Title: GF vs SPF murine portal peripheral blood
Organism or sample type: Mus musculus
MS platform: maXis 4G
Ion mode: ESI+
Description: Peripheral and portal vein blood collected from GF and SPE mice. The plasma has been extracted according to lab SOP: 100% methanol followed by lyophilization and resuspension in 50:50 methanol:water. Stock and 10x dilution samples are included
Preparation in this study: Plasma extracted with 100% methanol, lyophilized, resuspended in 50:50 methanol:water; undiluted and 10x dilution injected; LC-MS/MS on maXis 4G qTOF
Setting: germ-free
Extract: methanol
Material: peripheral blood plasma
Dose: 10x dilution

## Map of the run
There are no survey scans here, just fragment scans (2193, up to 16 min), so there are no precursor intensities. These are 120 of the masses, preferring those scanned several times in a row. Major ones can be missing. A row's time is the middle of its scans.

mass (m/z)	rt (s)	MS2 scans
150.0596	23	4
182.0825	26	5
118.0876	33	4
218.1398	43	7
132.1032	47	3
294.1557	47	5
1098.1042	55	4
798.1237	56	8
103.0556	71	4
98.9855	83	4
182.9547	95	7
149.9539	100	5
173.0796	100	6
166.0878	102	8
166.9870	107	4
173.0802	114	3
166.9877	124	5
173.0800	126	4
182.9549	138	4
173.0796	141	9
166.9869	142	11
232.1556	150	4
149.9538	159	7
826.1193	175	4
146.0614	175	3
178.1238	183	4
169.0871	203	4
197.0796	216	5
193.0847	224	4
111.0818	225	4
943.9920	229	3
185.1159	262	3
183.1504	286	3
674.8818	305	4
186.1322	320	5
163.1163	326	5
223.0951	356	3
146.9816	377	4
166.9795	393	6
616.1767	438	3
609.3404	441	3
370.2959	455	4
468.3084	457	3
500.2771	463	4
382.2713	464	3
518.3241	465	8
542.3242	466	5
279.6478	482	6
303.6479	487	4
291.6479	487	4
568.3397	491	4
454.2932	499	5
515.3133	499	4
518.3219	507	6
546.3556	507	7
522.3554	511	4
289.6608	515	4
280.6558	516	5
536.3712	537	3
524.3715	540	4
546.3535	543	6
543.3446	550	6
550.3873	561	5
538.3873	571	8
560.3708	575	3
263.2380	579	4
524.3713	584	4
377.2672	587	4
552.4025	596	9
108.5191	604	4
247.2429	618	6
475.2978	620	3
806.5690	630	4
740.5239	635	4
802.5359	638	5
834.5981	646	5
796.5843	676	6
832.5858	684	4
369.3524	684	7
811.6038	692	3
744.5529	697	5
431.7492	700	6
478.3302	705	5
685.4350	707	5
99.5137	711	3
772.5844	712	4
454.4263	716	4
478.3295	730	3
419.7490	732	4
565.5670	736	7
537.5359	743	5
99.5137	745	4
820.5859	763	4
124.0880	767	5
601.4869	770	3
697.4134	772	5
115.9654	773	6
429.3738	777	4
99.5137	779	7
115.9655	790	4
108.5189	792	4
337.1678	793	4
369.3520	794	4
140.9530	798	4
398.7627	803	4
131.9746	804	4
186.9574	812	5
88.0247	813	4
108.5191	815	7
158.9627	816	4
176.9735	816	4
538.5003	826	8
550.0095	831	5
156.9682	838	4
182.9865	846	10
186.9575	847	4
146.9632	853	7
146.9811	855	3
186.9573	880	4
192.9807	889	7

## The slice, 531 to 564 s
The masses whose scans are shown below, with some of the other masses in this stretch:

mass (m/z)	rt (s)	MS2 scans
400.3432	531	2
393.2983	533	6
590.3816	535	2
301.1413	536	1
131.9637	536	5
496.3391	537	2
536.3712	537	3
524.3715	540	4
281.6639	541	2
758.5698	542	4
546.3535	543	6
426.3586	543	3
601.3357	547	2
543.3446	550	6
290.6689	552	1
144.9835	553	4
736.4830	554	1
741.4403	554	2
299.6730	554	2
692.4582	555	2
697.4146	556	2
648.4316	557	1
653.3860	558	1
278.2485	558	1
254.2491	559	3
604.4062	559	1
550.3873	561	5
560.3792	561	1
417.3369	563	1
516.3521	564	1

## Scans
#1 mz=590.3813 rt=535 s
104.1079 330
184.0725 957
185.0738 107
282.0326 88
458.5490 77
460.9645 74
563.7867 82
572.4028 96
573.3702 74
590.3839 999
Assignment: Ion formula probably C30H57NO8P+.

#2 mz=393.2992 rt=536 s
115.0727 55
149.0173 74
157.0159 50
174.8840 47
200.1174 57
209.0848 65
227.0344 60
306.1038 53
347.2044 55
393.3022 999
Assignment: Ion formula probably C22H42NaO4+. Another ion of the same compound would help confirm this.

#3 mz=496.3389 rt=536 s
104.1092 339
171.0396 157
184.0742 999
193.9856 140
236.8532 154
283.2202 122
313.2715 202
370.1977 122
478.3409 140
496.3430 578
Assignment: [M+H]+ of LPC 16:0, C24H50NO7P (rule-based lipid annotation).
Annotated peaks:
  m/z 496.3430 C24H51NO7P+ (precursor)
  m/z 184.0742 C5H15NO4P+

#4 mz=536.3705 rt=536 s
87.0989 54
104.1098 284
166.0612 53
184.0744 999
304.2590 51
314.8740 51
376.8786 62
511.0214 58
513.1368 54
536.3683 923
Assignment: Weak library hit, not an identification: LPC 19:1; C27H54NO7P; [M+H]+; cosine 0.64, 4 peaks. No confident formula.

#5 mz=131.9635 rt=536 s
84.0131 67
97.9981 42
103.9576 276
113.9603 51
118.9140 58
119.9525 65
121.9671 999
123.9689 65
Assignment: Reads as inorganic or metal-containing ion.

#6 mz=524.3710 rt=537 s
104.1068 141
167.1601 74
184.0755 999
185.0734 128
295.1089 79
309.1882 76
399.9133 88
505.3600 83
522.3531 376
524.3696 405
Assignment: Fragments are those of a lysophosphatidylcholine. Mass fits LPC 18:0, C26H54NO7P, as [M+H]+. Branching and the place of the chain on the backbone are not determined.
Annotated peaks:
  m/z 524.3696 C26H55NO7P+ (precursor)
  m/z 184.0755 C5H15NO4P+

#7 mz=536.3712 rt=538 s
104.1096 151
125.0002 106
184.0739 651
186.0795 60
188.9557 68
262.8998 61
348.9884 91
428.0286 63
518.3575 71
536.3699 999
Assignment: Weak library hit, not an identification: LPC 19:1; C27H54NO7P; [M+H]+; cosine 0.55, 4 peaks. No confident formula.

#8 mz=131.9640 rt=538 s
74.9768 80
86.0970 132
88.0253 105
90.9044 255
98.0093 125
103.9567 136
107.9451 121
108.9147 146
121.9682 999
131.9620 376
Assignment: Reads as inorganic or metal-containing ion.

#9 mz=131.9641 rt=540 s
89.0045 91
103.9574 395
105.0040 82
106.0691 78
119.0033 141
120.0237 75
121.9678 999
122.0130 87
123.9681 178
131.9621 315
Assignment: Reads as inorganic or metal-containing ion.

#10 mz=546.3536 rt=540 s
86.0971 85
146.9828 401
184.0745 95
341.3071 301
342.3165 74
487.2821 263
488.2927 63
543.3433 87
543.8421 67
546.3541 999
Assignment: Elutes with scan 6, and the two masses fit one molecule, C26H54NO7P, as [M+H]+ there and [M+Na]+ here. Probably LPC 18:0, C26H54NO7P, as [M+Na]+.
Annotated peaks:
  m/z 546.3541 C26H54NNaO7P+ (precursor)
  m/z 487.2821 C23H45NaO7P+ loss of C3H9N
  m/z 341.3071 C21H41O3+
  m/z 146.9828 C2H5NaO4P+
  m/z 86.0971 C5H12N+

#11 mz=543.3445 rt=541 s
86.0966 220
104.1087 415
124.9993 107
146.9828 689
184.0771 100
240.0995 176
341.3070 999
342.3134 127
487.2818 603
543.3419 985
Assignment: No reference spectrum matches. No confident formula.

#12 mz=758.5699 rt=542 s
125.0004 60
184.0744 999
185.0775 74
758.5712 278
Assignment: Fragments are those of a phosphatidylcholine. Mass fits PC 34:2, C42H80NO8P, as [M+H]+. Only the total of carbons and double bonds is known.
Annotated peaks:
  m/z 758.5712 C42H81NO8P+ (precursor)
  m/z 184.0744 C5H15NO4P+
  m/z 125.0004 C2H6O4P+

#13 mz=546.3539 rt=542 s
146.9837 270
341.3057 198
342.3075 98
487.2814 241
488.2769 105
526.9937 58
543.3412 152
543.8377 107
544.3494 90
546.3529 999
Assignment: Comes out with scan 6, and together they fit one molecule, C26H54NO7P, as [M+H]+ there and [M+Na]+ here. From this scan alone: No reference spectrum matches. No confident formula.

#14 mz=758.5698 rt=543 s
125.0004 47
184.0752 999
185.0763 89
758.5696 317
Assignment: phosphatidylcholine; PC 34:2; C42H80NO8P; [M+H]+. Only the total of carbons and double bonds is known.
Annotated peaks:
  m/z 758.5696 C42H81NO8P+ (precursor)
  m/z 184.0752 C5H15NO4P+
  m/z 125.0004 C2H6O4P+

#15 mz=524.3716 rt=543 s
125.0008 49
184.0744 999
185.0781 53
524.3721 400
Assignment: The ion is C26H55NO7P+.
Annotated peaks:
  m/z 184.0744 C5H15NO4P+
  m/z 125.0008 C2H6O4P+

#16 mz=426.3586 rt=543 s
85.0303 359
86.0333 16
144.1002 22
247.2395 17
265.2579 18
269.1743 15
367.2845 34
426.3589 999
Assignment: The ion is C25H48NO4+. A better scan would help confirm this.

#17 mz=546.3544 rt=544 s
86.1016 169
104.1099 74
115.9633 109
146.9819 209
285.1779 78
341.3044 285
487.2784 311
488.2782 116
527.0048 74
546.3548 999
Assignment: Comes out with scan 6, and together they fit one molecule, C26H54NO7P, as [M+H]+ there and [M+Na]+ here. That would make the ion C26H54NNaO7P+.

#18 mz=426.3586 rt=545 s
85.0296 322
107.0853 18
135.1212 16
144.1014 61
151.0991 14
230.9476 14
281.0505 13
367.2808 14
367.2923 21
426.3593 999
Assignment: The ion is C25H48NO4+.
Annotated peaks:
  m/z 426.3593 C25H48NO4+ (precursor)
  m/z 85.0296 C4H5O2+

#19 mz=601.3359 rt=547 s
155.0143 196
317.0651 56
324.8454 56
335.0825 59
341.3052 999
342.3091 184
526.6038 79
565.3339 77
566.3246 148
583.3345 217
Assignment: Ion formula probably C27H54O12P+.

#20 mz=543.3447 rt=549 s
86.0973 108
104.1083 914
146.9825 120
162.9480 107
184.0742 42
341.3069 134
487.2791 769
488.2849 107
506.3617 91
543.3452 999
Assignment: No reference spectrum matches. No confident formula.

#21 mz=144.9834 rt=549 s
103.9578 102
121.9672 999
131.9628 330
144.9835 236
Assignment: Ion formula probably C5H2N2NaS+. This spectrum alone may not be enough to confirm it. Some main peaks are unassigned, so the spectrum may be mixed.

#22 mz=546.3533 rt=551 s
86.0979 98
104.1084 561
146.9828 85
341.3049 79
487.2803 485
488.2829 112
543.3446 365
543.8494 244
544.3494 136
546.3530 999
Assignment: This mass peaks at the same time as that of scan 6, and the two masses fit one molecule, C26H54NO7P, as [M+H]+ there and [M+Na]+ here. Without that clue: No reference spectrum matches. No confident formula.

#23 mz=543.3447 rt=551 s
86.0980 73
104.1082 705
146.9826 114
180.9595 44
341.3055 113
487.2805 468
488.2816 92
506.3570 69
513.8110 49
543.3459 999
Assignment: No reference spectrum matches. No confident formula.

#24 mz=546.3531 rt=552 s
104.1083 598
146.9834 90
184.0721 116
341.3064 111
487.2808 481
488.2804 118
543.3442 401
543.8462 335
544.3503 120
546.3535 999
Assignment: This mass peaks at the same time as that of scan 6, and the two masses fit one molecule, C26H54NO7P, as [M+H]+ there and [M+Na]+ here. From this scan alone: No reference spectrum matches. No confident formula.

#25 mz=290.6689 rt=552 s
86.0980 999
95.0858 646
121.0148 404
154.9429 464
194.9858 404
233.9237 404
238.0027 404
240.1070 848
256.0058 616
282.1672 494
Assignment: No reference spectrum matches. No confident formula.

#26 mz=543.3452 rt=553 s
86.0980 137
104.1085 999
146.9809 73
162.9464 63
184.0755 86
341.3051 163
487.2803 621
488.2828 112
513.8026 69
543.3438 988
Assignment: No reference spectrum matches. No confident formula.

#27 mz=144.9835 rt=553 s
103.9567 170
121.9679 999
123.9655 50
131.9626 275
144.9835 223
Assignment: Ion formula probably C5H2N2NaS+. This spectrum alone may not be enough to confirm it. Some main peaks are unassigned, so the spectrum may be mixed.

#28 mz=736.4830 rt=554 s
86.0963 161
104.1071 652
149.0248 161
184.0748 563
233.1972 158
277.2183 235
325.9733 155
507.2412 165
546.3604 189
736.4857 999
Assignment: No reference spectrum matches. No confident formula.

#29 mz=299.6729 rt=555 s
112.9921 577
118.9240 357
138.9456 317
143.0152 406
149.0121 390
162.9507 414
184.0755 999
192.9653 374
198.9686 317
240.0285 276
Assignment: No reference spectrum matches. No confident formula.

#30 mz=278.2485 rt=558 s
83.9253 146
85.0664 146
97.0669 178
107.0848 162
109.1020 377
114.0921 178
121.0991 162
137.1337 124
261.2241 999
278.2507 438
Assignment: The ion is C18H32NO+.

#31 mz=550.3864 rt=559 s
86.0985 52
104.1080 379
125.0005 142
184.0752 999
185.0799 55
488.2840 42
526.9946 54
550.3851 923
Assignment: LPC 20:1, C28H56NO7P, [M+H]+; lysophosphatidylcholine by its class-specific fragments. Double-bond position and branching are not determined.
Annotated peaks:
  m/z 550.3851 C28H57NO7P+ (precursor)
  m/z 184.0752 C5H15NO4P+
  m/z 125.0005 C2H6O4P+
  m/z 104.1080 C5H14NO+

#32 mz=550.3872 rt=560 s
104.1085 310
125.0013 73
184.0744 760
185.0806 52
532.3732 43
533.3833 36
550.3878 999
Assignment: LPC 20:1, C28H56NO7P, [M+H]+; lysophosphatidylcholine by its class-specific fragments. Double-bond position and branching are not determined.
Annotated peaks:
  m/z 550.3878 C28H57NO7P+ (precursor)
  m/z 184.0744 C5H15NO4P+
  m/z 125.0013 C2H6O4P+
  m/z 104.1085 C5H14NO+

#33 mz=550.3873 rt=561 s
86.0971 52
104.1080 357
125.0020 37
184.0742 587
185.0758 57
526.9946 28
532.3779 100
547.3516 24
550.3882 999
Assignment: [M+H]+ of LPC 20:1, C28H56NO7P (rule-based lipid annotation). The chain is known only by its carbons and double bonds.
Annotated peaks:
  m/z 550.3882 C28H57NO7P+ (precursor)
  m/z 532.3779 C28H55NO6P+ loss of H2O
  m/z 184.0742 C5H15NO4P+
  m/z 104.1080 C5H14NO+
  m/z 86.0971 C5H12N+

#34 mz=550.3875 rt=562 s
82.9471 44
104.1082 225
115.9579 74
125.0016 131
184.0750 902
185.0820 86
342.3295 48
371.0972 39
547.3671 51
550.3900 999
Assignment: Level 3: LPC 20:1 | C28H56NO7P | [M+H]+. Double-bond position and branching are not determined.
Annotated peaks:
  m/z 550.3900 C28H57NO7P+ (precursor)
  m/z 185.0820 C9H13O4+
  m/z 184.0750 C5H15NO4P+
  m/z 125.0016 C2H6O4P+
  m/z 104.1082 C5H14NO+

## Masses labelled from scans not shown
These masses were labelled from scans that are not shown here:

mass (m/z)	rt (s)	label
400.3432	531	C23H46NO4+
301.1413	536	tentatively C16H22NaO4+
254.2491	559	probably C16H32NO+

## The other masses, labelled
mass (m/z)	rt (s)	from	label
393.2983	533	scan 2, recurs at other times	tentatively C22H42NaO4+ (perhaps background, or a peak's tail)
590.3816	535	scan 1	tentatively C30H57NO8P+
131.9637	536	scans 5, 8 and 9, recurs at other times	probably an inorganic or metal-containing ion (perhaps background, or a peak's tail)
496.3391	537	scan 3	LPC 16:0, C24H50NO7P [M+H]+
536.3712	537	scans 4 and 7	unknown
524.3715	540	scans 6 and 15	LPC 18:0, C26H54NO7P [M+H]+
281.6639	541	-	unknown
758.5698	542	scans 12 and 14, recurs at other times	PC 34:2, C42H80NO8P [M+H]+ (perhaps background, or a peak's tail)
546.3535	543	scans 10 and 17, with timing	probably [M+Na]+ of the molecule that gives 524.3715 (LPC 18:0)
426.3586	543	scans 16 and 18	probably C25H48NO4+
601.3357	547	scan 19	tentatively C27H54O12P+
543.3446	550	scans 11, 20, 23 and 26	unknown
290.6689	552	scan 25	unknown
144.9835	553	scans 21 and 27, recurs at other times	tentatively C5H2N2NaS+ (the spectrum may be mixed) (perhaps background, or a peak's tail)
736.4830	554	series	likely an ethoxylated polymer, in a series 44.026 Da apart in neutral mass
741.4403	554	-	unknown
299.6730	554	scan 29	unknown
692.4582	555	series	likely an ethoxylated polymer, in a series 44.026 Da apart in neutral mass
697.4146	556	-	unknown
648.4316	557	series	likely an ethoxylated polymer, in a series 44.026 Da apart in neutral mass
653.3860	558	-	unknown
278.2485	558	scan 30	probably C18H32NO+
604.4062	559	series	likely an ethoxylated polymer, in a series 44.026 Da apart in neutral mass
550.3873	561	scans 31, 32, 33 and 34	LPC 20:1, C28H56NO7P [M+H]+
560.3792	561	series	likely an ethoxylated polymer, in a series 44.026 Da apart in neutral mass
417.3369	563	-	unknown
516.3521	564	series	likely an ethoxylated polymer, in a series 44.026 Da apart in neutral mass

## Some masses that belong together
- At 540 s, 2 masses probably come from one molecule, LPC 18:0 (C26H54NO7P): 524.3715 [M+H]+ and 546.3535 [M+Na]+.